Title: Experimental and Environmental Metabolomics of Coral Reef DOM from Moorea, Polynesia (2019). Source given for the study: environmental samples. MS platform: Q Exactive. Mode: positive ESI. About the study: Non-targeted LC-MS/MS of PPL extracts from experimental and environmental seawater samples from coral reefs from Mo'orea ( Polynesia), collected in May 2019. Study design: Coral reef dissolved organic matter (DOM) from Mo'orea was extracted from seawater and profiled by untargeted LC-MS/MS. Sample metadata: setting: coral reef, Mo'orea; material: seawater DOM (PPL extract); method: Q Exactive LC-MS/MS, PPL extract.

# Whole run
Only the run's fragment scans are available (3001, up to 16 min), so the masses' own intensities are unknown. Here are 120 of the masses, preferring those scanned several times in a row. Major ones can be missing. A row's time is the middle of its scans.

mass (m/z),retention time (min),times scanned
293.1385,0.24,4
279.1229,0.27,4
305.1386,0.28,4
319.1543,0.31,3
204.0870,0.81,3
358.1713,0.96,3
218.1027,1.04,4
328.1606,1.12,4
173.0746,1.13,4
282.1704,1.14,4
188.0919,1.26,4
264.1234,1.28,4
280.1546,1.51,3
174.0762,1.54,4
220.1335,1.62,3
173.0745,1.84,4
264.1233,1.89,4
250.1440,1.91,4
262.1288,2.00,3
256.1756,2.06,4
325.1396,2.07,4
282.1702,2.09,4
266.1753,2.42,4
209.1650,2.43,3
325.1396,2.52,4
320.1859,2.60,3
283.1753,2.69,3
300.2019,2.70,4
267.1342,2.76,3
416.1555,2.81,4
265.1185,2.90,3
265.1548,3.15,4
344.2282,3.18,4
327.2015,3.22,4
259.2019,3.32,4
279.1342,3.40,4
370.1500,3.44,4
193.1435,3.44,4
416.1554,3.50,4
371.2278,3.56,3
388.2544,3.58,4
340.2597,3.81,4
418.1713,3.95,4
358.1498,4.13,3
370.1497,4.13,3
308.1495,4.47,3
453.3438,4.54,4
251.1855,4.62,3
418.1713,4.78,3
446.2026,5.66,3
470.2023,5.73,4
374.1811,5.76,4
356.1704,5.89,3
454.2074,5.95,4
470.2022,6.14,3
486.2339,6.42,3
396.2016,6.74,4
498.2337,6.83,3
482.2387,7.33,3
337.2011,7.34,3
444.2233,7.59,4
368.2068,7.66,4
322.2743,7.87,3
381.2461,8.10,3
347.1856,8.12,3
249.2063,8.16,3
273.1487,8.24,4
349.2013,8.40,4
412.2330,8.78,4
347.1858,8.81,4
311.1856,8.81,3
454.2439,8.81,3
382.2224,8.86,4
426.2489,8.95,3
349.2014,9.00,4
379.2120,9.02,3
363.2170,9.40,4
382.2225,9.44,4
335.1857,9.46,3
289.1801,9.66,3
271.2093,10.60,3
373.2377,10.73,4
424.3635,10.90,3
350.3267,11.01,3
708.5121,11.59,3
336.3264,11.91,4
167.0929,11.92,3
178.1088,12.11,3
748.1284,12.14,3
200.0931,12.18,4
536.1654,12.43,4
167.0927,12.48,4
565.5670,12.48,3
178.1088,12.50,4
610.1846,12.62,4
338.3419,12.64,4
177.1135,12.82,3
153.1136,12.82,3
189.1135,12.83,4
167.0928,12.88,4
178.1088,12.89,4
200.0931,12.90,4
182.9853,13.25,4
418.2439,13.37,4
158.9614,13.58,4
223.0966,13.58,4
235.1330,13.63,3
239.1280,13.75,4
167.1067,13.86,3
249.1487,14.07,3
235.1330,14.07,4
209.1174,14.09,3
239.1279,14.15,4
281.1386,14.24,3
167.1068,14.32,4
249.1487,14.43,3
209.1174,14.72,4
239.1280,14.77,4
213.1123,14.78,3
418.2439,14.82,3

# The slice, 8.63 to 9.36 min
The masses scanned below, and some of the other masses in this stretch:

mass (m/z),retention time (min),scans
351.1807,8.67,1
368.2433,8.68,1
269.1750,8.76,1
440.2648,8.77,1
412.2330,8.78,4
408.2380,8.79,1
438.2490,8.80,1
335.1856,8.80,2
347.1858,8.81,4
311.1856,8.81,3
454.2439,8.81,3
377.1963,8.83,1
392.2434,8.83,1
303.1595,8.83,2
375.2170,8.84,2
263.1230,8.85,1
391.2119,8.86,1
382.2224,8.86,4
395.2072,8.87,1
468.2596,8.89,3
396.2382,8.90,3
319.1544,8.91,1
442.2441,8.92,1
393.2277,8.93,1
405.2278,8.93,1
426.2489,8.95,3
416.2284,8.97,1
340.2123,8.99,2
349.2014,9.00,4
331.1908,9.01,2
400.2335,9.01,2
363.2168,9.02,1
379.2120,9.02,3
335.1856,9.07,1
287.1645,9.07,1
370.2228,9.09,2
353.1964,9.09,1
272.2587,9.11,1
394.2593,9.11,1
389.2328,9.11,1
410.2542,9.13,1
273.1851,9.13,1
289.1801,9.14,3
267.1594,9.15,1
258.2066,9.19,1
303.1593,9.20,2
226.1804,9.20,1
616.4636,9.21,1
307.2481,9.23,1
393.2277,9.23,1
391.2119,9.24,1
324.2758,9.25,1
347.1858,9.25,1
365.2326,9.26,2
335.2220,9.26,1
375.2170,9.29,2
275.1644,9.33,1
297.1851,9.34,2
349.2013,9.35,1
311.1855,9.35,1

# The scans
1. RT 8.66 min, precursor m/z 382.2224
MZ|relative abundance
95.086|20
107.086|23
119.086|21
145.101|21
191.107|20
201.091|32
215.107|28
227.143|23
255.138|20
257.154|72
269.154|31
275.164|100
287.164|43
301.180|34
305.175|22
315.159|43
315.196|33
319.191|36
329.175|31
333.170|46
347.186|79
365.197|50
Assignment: Likely formula C20H28O6 ([M+NH4]+, ion C20H32NO6+). (p = 0.99).
Fragment ions:
m/z 95.086 C7H11+
m/z 107.086 C8H11+
m/z 119.086 C9H11+
m/z 191.107 C12H15O2+
m/z 201.091 C13H13O2+
m/z 255.138 C17H19O2+
m/z 257.154 C17H21O2+
m/z 269.154 C18H21O2+
m/z 275.164 C17H23O3+
m/z 287.164 C18H23O3+
m/z 301.180 C19H25O3+
m/z 305.175 C18H25O4+
m/z 315.159 C19H23O4+
m/z 319.191 C19H27O4+
m/z 329.175 C20H25O4+
m/z 333.170 C19H25O5+
m/z 347.186 C20H27O5+
m/z 365.197 C20H29O6+

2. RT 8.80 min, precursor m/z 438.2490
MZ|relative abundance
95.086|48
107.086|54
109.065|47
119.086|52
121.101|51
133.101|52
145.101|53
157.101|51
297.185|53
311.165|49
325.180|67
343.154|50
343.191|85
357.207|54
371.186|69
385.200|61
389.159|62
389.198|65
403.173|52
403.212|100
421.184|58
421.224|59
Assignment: Likely formula C23H32O7 ([M+NH4]+, ion C23H36NO7+). (p = 0.99).
Fragment ions:
m/z 95.086 C7H11+
m/z 107.086 C8H11+
m/z 109.065 C7H9O+
m/z 119.086 C9H11+
m/z 121.101 C9H13+
m/z 157.101 C12H13+
m/z 297.185 C20H25O2+
m/z 311.165 C20H23O3+
m/z 325.180 C21H25O3+
m/z 343.154 C20H23O5+
m/z 343.191 C21H27O4+
m/z 357.207 C22H29O4+
m/z 371.186 C22H27O5+
m/z 385.200 C23H29O5+
m/z 389.198 C22H29O6+
m/z 403.212 C23H31O6+
m/z 421.224 C23H33O7+

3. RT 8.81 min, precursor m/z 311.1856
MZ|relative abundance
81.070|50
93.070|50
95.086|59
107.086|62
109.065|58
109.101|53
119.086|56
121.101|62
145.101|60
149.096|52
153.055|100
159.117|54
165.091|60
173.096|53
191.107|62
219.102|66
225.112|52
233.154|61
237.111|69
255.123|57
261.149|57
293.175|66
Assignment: Composition C17H27O5+; not identified further. (p = 0.97).
Fragment ions:
m/z 81.070 C6H9+
m/z 93.070 C7H9+
m/z 95.086 C7H11+
m/z 107.086 C8H11+
m/z 109.065 C7H9O+
m/z 109.101 C8H13+
m/z 119.086 C9H11+
m/z 121.101 C9H13+
m/z 149.096 C10H13O+
m/z 153.055 C8H9O3+
m/z 159.117 C12H15+
m/z 165.091 C10H13O2+
m/z 191.107 C12H15O2+
m/z 225.112 C12H17O4+
m/z 233.154 C15H21O2+
m/z 255.123 C13H19O5+
m/z 261.149 C16H21O3+
m/z 293.175 C17H25O4+

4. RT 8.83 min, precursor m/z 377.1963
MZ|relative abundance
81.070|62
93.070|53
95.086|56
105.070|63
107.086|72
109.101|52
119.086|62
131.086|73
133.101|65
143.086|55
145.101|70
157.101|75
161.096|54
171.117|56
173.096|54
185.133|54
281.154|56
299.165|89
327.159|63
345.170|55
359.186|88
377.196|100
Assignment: Composition C21H29O6+; not identified further. (p = 1.00).
Fragment ions:
m/z 81.070 C6H9+
m/z 93.070 C7H9+
m/z 95.086 C7H11+
m/z 105.070 C8H9+
m/z 107.086 C8H11+
m/z 109.101 C8H13+
m/z 119.086 C9H11+
m/z 131.086 C10H11+
m/z 143.086 C11H11+
m/z 157.101 C12H13+
m/z 161.096 C11H13O+
m/z 171.117 C13H15+
m/z 173.096 C12H13O+
m/z 185.133 C14H17+
m/z 281.154 C19H21O2+
m/z 299.165 C19H23O3+
m/z 327.159 C20H23O4+
m/z 345.170 C20H25O5+
m/z 359.186 C21H27O5+
m/z 377.196 C21H29O6+ precursor

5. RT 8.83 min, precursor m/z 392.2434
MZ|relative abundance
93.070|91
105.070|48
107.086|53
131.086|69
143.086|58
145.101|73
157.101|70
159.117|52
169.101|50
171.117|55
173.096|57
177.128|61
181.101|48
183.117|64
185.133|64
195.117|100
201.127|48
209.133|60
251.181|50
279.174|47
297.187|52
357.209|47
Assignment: Composition C22H34NO5+; not identified further. (p = 1.00).
Fragment ions:
m/z 93.070 C7H9+
m/z 105.070 C8H9+
m/z 107.086 C8H11+
m/z 131.086 C10H11+
m/z 143.086 C11H11+
m/z 157.101 C12H13+
m/z 159.117 C12H15+
m/z 169.101 C13H13+
m/z 171.117 C13H15+
m/z 173.096 C12H13O+
m/z 177.128 C12H17O+
m/z 181.101 C14H13+
m/z 183.117 C14H15+
m/z 185.133 C14H17+
m/z 195.117 C15H15+
m/z 201.127 C14H17O+
m/z 209.133 C16H17+
m/z 279.174 C20H23O+

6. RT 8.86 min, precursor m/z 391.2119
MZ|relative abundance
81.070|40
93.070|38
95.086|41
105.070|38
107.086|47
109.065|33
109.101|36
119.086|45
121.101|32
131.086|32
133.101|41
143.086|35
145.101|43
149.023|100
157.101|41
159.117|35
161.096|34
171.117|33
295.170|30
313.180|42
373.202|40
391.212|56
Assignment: Composition C22H31O6+; not identified further. (p = 1.00).
Fragment ions:
m/z 81.070 C6H9+
m/z 93.070 C7H9+
m/z 95.086 C7H11+
m/z 105.070 C8H9+
m/z 107.086 C8H11+
m/z 109.065 C7H9O+
m/z 109.101 C8H13+
m/z 119.086 C9H11+
m/z 121.101 C9H13+
m/z 131.086 C10H11+
m/z 143.086 C11H11+
m/z 149.023 C8H5O3+
m/z 157.101 C12H13+
m/z 159.117 C12H15+
m/z 161.096 C11H13O+
m/z 171.117 C13H15+
m/z 295.170 C20H23O2+
m/z 313.180 C20H25O3+
m/z 373.202 C22H29O5+
m/z 391.212 C22H31O6+ precursor

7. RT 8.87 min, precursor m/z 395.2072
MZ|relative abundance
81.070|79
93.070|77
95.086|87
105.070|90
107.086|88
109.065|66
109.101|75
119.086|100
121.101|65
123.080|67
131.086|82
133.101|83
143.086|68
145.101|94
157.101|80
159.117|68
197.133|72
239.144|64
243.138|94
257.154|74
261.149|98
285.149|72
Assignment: Likely formula C21H30O7 ([M+H]+, ion C21H31O7+). (p = 0.94).
Fragment ions:
m/z 81.070 C6H9+
m/z 93.070 C7H9+
m/z 95.086 C7H11+
m/z 105.070 C8H9+
m/z 107.086 C8H11+
m/z 109.065 C7H9O+
m/z 109.101 C8H13+
m/z 119.086 C9H11+
m/z 121.101 C9H13+
m/z 123.080 C8H11O+
m/z 131.086 C10H11+
m/z 143.086 C11H11+
m/z 157.101 C12H13+
m/z 159.117 C12H15+
m/z 197.133 C15H17+
m/z 243.138 C16H19O2+
m/z 257.154 C17H21O2+
m/z 261.149 C16H21O3+
m/z 285.149 C18H21O3+

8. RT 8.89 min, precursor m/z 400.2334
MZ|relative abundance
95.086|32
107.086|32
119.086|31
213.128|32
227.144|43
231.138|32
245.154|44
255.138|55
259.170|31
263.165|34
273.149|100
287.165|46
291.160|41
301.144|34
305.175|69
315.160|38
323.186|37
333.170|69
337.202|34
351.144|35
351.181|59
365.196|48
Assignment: Likely formula C20H30O7 ([M+NH4]+, ion C20H34NO7+). (p = 0.97).
Fragment ions:
m/z 95.086 C7H11+
m/z 107.086 C8H11+
m/z 119.086 C9H11+
m/z 213.128 C15H17O+
m/z 255.138 C17H19O2+
m/z 259.170 C17H23O2+
m/z 263.165 C16H23O3+
m/z 273.149 C17H21O3+
m/z 287.165 C18H23O3+
m/z 291.160 C17H23O4+
m/z 301.144 C18H21O4+
m/z 305.175 C18H25O4+
m/z 315.160 C19H23O4+
m/z 323.186 C18H27O5+
m/z 333.170 C19H25O5+
m/z 337.202 C19H29O5+
m/z 351.181 C19H27O6+
m/z 365.196 C20H29O6+

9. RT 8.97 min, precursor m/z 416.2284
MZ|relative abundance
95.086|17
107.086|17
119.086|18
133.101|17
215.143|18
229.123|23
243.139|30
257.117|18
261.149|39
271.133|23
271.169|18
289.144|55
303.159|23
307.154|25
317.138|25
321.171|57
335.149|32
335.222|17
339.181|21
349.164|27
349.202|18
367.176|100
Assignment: Likely formula C20H30O8 ([M+NH4]+, ion C20H34NO8+). (p = 0.98).
Fragment ions:
m/z 95.086 C7H11+
m/z 107.086 C8H11+
m/z 119.086 C9H11+
m/z 215.143 C15H19O+
m/z 271.133 C17H19O3+
m/z 271.169 C18H23O2+
m/z 289.144 C17H21O4+
m/z 303.159 C18H23O4+
m/z 307.154 C17H23O5+
m/z 317.138 C18H21O5+
m/z 321.171 C18H25O5+
m/z 335.149 C18H23O6+
m/z 339.181 C18H27O6+
m/z 349.164 C19H25O6+
m/z 367.176 C19H27O7+

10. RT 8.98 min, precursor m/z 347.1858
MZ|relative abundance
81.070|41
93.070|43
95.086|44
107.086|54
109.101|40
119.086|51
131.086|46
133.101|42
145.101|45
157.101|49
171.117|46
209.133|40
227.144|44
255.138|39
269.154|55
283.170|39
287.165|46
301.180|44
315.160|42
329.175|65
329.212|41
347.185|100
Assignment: This mass peaks at the same time as that of scan 1, and the two masses fit one molecule, C20H28O6, as [M+NH4]+ there and [M+H-H2O]+ here. So this ion is probably C20H27O5+.
Fragment ions:
m/z 81.070 C6H9+
m/z 93.070 C7H9+
m/z 95.086 C7H11+
m/z 107.086 C8H11+
m/z 109.101 C8H13+
m/z 119.086 C9H11+
m/z 131.086 C10H11+
m/z 157.101 C12H13+
m/z 171.117 C13H15+
m/z 209.133 C16H17+
m/z 227.144 C16H19O+
m/z 255.138 C17H19O2+
m/z 269.154 C18H21O2+
m/z 283.170 C19H23O2+
m/z 287.165 C18H23O3+
m/z 301.180 C19H25O3+
m/z 315.160 C19H23O4+
m/z 329.175 C20H25O4+
m/z 347.185 C20H27O5+ precursor

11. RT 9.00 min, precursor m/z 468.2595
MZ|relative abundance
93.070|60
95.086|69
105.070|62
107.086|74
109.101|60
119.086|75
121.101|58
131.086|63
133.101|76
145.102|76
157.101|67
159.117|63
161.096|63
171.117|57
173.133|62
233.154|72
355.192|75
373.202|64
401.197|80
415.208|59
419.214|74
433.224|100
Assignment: Likely formula C24H34O8 ([M+NH4]+, ion C24H38NO8+). (p = 0.95).
Fragment ions:
m/z 93.070 C7H9+
m/z 95.086 C7H11+
m/z 105.070 C8H9+
m/z 107.086 C8H11+
m/z 109.101 C8H13+
m/z 119.086 C9H11+
m/z 121.101 C9H13+
m/z 131.086 C10H11+
m/z 157.101 C12H13+
m/z 159.117 C12H15+
m/z 161.096 C11H13O+
m/z 171.117 C13H15+
m/z 173.133 C13H17+
m/z 233.154 C15H21O2+
m/z 373.202 C22H29O5+
m/z 401.197 C23H29O6+
m/z 433.224 C24H33O7+

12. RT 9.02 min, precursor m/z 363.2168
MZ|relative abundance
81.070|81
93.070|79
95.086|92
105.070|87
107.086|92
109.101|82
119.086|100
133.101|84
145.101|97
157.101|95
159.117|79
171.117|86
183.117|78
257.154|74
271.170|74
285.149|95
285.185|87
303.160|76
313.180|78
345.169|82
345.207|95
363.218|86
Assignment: Likely formula C21H30O5 ([M+H]+, ion C21H31O5+). (p = 0.71).
Fragment ions:
m/z 81.070 C6H9+
m/z 93.070 C7H9+
m/z 95.086 C7H11+
m/z 105.070 C8H9+
m/z 107.086 C8H11+
m/z 109.101 C8H13+
m/z 119.086 C9H11+
m/z 157.101 C12H13+
m/z 159.117 C12H15+
m/z 171.117 C13H15+
m/z 183.117 C14H15+
m/z 257.154 C17H21O2+
m/z 271.170 C18H23O2+
m/z 285.149 C18H21O3+
m/z 285.185 C19H25O2+
m/z 303.160 C18H23O4+
m/z 313.180 C20H25O3+
m/z 345.207 C21H29O4+
m/z 363.218 C21H31O5+ precursor

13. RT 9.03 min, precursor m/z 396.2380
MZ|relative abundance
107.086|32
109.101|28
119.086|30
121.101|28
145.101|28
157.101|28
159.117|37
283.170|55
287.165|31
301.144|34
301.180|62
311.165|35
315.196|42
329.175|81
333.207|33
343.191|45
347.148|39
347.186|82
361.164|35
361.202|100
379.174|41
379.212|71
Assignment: Likely formula C21H30O6 ([M+NH4]+, ion C21H34NO6+). (p = 0.97).
Fragment ions:
m/z 107.086 C8H11+
m/z 109.101 C8H13+
m/z 119.086 C9H11+
m/z 121.101 C9H13+
m/z 157.101 C12H13+
m/z 159.117 C12H15+
m/z 283.170 C19H23O2+
m/z 287.165 C18H23O3+
m/z 301.144 C18H21O4+
m/z 301.180 C19H25O3+
m/z 311.165 C20H23O3+
m/z 315.196 C20H27O3+
m/z 329.175 C20H25O4+
m/z 333.207 C20H29O4+
m/z 343.191 C21H27O4+
m/z 347.186 C20H27O5+
m/z 361.202 C21H29O5+
m/z 379.212 C21H31O6+

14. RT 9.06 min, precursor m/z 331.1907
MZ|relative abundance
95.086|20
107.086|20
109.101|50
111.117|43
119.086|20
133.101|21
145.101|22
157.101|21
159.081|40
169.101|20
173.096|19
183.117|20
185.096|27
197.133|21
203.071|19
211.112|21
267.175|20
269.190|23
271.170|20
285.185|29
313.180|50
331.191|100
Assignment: Composition C20H27O4+; not identified further. (p = 1.00).
Fragment ions:
m/z 95.086 C7H11+
m/z 107.086 C8H11+
m/z 109.101 C8H13+
m/z 111.117 C8H15+
m/z 119.086 C9H11+
m/z 157.101 C12H13+
m/z 159.081 C11H11O+
m/z 169.101 C13H13+
m/z 173.096 C12H13O+
m/z 183.117 C14H15+
m/z 185.096 C13H13O+
m/z 197.133 C15H17+
m/z 203.071 C12H11O3+
m/z 211.112 C15H15O+
m/z 267.175 C19H23O+
m/z 269.190 C19H25O+
m/z 271.170 C18H23O2+
m/z 285.185 C19H25O2+
m/z 313.180 C20H25O3+
m/z 331.191 C20H27O4+ precursor

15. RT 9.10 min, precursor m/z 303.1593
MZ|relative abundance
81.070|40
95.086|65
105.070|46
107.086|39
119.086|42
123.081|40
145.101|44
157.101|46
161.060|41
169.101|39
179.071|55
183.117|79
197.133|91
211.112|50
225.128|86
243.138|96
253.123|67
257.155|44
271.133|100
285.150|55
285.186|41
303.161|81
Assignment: Composition C18H23O4+; not identified further. (p = 0.97).
Fragment ions:
m/z 81.070 C6H9+
m/z 95.086 C7H11+
m/z 105.070 C8H9+
m/z 107.086 C8H11+
m/z 119.086 C9H11+
m/z 123.081 C8H11O+
m/z 157.101 C12H13+
m/z 161.060 C10H9O2+
m/z 169.101 C13H13+
m/z 179.071 C10H11O3+
m/z 183.117 C14H15+
m/z 197.133 C15H17+
m/z 211.112 C15H15O+
m/z 225.128 C16H17O+
m/z 243.138 C16H19O2+
m/z 253.123 C17H17O2+
m/z 271.133 C17H19O3+
m/z 303.161 C18H23O4+ precursor

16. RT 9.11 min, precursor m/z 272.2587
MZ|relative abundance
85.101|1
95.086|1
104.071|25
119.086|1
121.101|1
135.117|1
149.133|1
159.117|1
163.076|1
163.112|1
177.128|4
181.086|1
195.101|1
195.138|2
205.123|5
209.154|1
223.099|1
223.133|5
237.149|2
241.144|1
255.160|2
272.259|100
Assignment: Likely formula C16H33NO2 ([M+H]+, ion C16H34NO2+). (p = 0.78).
Fragment ions:
m/z 85.101 C6H13+
m/z 104.071 C4H10NO2+
m/z 121.101 C9H13+
m/z 135.117 C10H15+
m/z 149.133 C11H17+
m/z 272.259 C16H34NO2+ precursor

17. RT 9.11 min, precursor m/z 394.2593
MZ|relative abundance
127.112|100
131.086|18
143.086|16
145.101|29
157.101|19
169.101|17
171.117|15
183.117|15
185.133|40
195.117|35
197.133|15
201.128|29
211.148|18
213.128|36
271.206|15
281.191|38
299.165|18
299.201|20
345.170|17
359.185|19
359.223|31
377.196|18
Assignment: Likely formula C22H32O5 ([M+NH4]+, ion C22H36NO5+). (p = 0.99).
Fragment ions:
m/z 127.112 C8H15O+
m/z 131.086 C10H11+
m/z 143.086 C11H11+
m/z 157.101 C12H13+
m/z 169.101 C13H13+
m/z 171.117 C13H15+
m/z 183.117 C14H15+
m/z 185.133 C14H17+
m/z 195.117 C15H15+
m/z 197.133 C15H17+
m/z 201.128 C14H17O+
m/z 211.148 C16H19+
m/z 213.128 C15H17O+
m/z 271.206 C19H27O+
m/z 281.191 C20H25O+
m/z 299.165 C19H23O3+
m/z 299.201 C20H27O2+
m/z 359.223 C22H31O4+

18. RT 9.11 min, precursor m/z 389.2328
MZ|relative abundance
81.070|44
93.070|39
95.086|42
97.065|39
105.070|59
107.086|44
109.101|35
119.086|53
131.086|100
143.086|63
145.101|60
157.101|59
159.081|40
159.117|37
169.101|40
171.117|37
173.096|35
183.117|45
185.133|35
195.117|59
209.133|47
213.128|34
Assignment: Composition C23H33O5+; not identified further. (p = 1.00).
Fragment ions:
m/z 81.070 C6H9+
m/z 93.070 C7H9+
m/z 95.086 C7H11+
m/z 97.065 C6H9O+
m/z 105.070 C8H9+
m/z 107.086 C8H11+
m/z 109.101 C8H13+
m/z 119.086 C9H11+
m/z 131.086 C10H11+
m/z 143.086 C11H11+
m/z 157.101 C12H13+
m/z 159.081 C11H11O+
m/z 159.117 C12H15+
m/z 169.101 C13H13+
m/z 171.117 C13H15+
m/z 173.096 C12H13O+
m/z 183.117 C14H15+
m/z 185.133 C14H17+
m/z 195.117 C15H15+
m/z 209.133 C16H17+
m/z 213.128 C15H17O+

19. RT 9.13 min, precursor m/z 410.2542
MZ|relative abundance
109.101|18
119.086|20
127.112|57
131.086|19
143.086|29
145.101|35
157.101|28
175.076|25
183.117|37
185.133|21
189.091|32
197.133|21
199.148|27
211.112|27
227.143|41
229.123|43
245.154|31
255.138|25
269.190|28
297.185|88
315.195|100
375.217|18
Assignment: Likely formula C22H32O6 ([M+NH4]+, ion C22H36NO6+). (p = 1.00).
Fragment ions:
m/z 109.101 C8H13+
m/z 119.086 C9H11+
m/z 127.112 C8H15O+
m/z 131.086 C10H11+
m/z 143.086 C11H11+
m/z 157.101 C12H13+
m/z 175.076 C11H11O2+
m/z 183.117 C14H15+
m/z 185.133 C14H17+
m/z 189.091 C12H13O2+
m/z 197.133 C15H17+
m/z 199.148 C15H19+
m/z 211.112 C15H15O+
m/z 245.154 C16H21O2+
m/z 269.190 C19H25O+
m/z 297.185 C20H25O2+
m/z 315.195 C20H27O3+
m/z 375.217 C22H31O5+

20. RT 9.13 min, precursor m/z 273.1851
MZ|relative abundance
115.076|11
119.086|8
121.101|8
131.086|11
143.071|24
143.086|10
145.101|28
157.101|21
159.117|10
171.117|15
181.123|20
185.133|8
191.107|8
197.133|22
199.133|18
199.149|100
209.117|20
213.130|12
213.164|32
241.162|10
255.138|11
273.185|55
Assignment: Composition C18H25O2+; not identified further. (p = 0.98).
Fragment ions:
m/z 115.076 C6H11O2+
m/z 119.086 C9H11+
m/z 121.101 C9H13+
m/z 131.086 C10H11+
m/z 143.086 C11H11+
m/z 157.101 C12H13+
m/z 159.117 C12H15+
m/z 171.117 C13H15+
m/z 181.123 C11H17O2+
m/z 185.133 C14H17+
m/z 191.107 C12H15O2+
m/z 197.133 C15H17+
m/z 199.149 C15H19+
m/z 213.164 C16H21+
m/z 273.185 C18H25O2+ precursor

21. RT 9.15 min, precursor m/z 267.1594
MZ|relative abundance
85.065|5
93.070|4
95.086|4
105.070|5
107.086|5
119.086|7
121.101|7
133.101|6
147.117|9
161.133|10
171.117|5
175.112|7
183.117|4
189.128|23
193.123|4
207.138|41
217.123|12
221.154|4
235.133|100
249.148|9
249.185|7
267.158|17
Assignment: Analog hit: Methyl jasmonate | CCC=CCC1C(=O)CCC1CC(=O)OC | [M+H]+ | delta +42.0106 | +C2H2O. That gives C15H22O4 ([M+H]+). Treat the relationship as a lead only.
Fragment ions:
m/z 85.065 C5H9O+
m/z 93.070 C7H9+
m/z 95.086 C7H11+
m/z 105.070 C8H9+
m/z 107.086 C8H11+
m/z 119.086 C9H11+
m/z 121.101 C9H13+
m/z 147.117 C11H15+
m/z 161.133 C12H17+
m/z 175.112 C12H15O+
m/z 189.128 C13H17O+
m/z 193.123 C12H17O2+
m/z 207.138 C13H19O2+
m/z 217.123 C14H17O2+
m/z 235.133 C14H19O3+
m/z 249.148 C15H21O3+
m/z 267.158 C15H23O4+ precursor

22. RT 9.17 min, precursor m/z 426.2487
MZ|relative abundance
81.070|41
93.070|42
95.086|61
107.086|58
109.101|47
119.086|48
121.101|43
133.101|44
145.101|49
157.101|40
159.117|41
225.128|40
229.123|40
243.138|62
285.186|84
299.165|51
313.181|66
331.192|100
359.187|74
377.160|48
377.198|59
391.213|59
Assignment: Likely formula C22H32O7 ([M+NH4]+, ion C22H36NO7+). (p = 0.97).
Fragment ions:
m/z 81.070 C6H9+
m/z 93.070 C7H9+
m/z 95.086 C7H11+
m/z 107.086 C8H11+
m/z 109.101 C8H13+
m/z 119.086 C9H11+
m/z 121.101 C9H13+
m/z 157.101 C12H13+
m/z 159.117 C12H15+
m/z 225.128 C16H17O+
m/z 229.123 C15H17O2+
m/z 285.186 C19H25O2+
m/z 299.165 C19H23O3+
m/z 391.213 C22H31O6+

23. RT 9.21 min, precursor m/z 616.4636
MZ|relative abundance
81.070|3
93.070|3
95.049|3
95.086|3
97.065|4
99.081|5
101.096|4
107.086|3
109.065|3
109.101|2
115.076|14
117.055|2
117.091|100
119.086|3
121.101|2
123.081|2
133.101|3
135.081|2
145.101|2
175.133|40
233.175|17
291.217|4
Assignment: [M+NH4]+ of C30H62O11; probably PPG (10), CC(O)COC(C)COC(C)COC(C)COC(C)COC(C)COC(C)COC(C)COC(C)COC(C)CO or a near isomer. (p = 0.87). Likely class: Organooxygen compounds.
Ranked candidates for C30H62O11 [M+NH4]+:
PPG (10), CC(O)COC(C)COC(C)COC(C)COC(C)COC(C)COC(C)COC(C)COC(C)COC(C)CO, p=0.22
something else, p=0.78
Fragment ions:
m/z 99.081 C6H11O+
m/z 101.096 C6H13O+
m/z 115.076 C6H11O2+
m/z 117.091 C6H13O2+
m/z 175.133 C9H19O3+
m/z 233.175 C12H25O4+

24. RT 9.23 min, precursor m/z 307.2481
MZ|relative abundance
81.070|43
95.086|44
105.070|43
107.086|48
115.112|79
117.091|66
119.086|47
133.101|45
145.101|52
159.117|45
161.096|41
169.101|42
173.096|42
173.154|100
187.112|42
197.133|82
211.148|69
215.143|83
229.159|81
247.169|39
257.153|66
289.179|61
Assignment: Composition C16H35O5+; not identified further. A better scan would help confirm this.

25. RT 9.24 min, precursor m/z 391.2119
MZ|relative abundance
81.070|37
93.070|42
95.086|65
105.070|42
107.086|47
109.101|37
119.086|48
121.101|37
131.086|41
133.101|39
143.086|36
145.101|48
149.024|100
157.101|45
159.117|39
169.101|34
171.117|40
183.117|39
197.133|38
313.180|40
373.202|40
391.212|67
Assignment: Composition C22H31O6+; not identified further. A better scan would help confirm this. (p = 0.98).
Fragment ions:
m/z 81.070 C6H9+
m/z 93.070 C7H9+
m/z 95.086 C7H11+
m/z 105.070 C8H9+
m/z 107.086 C8H11+
m/z 109.101 C8H13+
m/z 119.086 C9H11+
m/z 121.101 C9H13+
m/z 131.086 C10H11+
m/z 143.086 C11H11+
m/z 149.024 C8H5O3+
m/z 157.101 C12H13+
m/z 159.117 C12H15+
m/z 169.101 C13H13+
m/z 171.117 C13H15+
m/z 183.117 C14H15+
m/z 197.133 C15H17+
m/z 313.180 C20H25O3+
m/z 373.202 C22H29O5+
m/z 391.212 C22H31O6+ precursor

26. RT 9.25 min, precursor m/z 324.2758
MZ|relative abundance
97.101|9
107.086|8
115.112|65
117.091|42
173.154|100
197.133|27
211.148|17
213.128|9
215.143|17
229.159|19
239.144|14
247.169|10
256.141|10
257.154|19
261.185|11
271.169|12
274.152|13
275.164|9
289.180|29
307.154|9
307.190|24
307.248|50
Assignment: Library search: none. No confident formula. By mass alone: 117.091 C6H13O2+, 115.112 C7H15O+, 107.086 C8H11+, 97.101 C7H13+.

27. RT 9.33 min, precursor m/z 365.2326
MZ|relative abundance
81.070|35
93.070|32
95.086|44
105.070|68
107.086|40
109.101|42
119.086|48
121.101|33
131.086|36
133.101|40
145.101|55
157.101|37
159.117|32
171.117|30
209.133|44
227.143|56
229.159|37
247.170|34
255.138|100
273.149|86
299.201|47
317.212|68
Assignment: Likely formula C21H32O5 ([M+H]+, ion C21H33O5+). (p = 0.83).
Fragment ions:
m/z 81.070 C6H9+
m/z 93.070 C7H9+
m/z 95.086 C7H11+
m/z 105.070 C8H9+
m/z 107.086 C8H11+
m/z 109.101 C8H13+
m/z 119.086 C9H11+
m/z 121.101 C9H13+
m/z 131.086 C10H11+
m/z 157.101 C12H13+
m/z 159.117 C12H15+
m/z 171.117 C13H15+
m/z 229.159 C16H21O+
m/z 247.170 C16H23O2+
m/z 299.201 C20H27O2+
m/z 317.212 C20H29O3+

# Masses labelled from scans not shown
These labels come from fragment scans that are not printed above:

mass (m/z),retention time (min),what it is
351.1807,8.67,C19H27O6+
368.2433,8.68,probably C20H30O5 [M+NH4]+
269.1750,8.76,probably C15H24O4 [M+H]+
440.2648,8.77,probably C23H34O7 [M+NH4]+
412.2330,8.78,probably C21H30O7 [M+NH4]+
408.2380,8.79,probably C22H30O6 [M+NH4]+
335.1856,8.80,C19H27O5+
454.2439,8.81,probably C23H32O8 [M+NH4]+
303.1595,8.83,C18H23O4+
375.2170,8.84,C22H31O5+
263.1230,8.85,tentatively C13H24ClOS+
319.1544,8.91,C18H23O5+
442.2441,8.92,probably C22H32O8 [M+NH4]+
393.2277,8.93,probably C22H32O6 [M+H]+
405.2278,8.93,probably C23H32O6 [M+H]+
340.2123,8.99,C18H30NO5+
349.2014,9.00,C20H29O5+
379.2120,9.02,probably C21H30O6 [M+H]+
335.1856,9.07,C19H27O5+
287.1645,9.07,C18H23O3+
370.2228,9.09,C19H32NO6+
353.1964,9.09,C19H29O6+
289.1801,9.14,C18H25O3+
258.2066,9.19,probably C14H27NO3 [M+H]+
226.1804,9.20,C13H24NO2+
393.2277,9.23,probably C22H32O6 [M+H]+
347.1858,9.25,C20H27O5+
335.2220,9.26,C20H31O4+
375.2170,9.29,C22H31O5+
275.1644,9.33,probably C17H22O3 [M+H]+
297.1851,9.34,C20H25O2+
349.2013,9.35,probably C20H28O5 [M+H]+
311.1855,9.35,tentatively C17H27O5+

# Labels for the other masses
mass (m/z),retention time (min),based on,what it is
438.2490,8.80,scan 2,probably C23H32O7 [M+NH4]+
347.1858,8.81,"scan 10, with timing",probably [M+H-H2O]+ of the molecule that gives 382.2224 (C20H28O6)
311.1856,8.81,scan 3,C17H27O5+
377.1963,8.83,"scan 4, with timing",probably [M+H-H2O]+ of the molecule that gives 395.2072 (C21H30O7)
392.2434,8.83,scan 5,C22H34NO5+
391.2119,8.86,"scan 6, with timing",probably [M+H]+ of the molecule that gives 408.2380 (C22H30O6)
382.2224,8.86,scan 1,probably C20H28O6 [M+NH4]+
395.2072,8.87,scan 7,probably C21H30O7 [M+H]+
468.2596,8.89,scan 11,probably C24H34O8 [M+NH4]+
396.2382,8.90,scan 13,probably C21H30O6 [M+NH4]+
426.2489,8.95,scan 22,probably C22H32O7 [M+NH4]+
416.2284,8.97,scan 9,probably C20H30O8 [M+NH4]+
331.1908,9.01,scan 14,C20H27O4+
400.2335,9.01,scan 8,probably C20H30O7 [M+NH4]+
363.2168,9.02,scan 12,probably C21H30O5 [M+H]+
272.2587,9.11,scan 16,probably C16H33NO2 [M+H]+
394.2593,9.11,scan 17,probably C22H32O5 [M+NH4]+
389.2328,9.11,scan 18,C23H33O5+
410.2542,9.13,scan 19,probably C22H32O6 [M+NH4]+
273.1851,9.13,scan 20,C18H25O2+
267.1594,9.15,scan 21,probably C15H22O4 [M+H]+
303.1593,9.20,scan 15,C18H23O4+
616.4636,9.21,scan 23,"likely PPG (10) or an isomer, C30H62O11 [M+NH4]+, usually a lab contaminant"
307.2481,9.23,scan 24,probably C16H35O5+
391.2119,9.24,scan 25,probably C22H31O6+
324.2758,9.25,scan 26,unassigned
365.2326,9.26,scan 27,probably C21H32O5 [M+H]+

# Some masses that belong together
- At 8.79 min, 2 masses probably come from one molecule, C22H30O6: 408.2380 [M+NH4]+ and 391.2119 [M+H]+.
- At 8.86 min, 2 masses probably come from one molecule, C20H28O6: 382.2224 [M+NH4]+ and 347.1858 [M+H-H2O]+.
- At 8.87 min, 2 masses probably come from one molecule, C21H30O7: 395.2072 [M+H]+ and 377.1963 [M+H-H2O]+.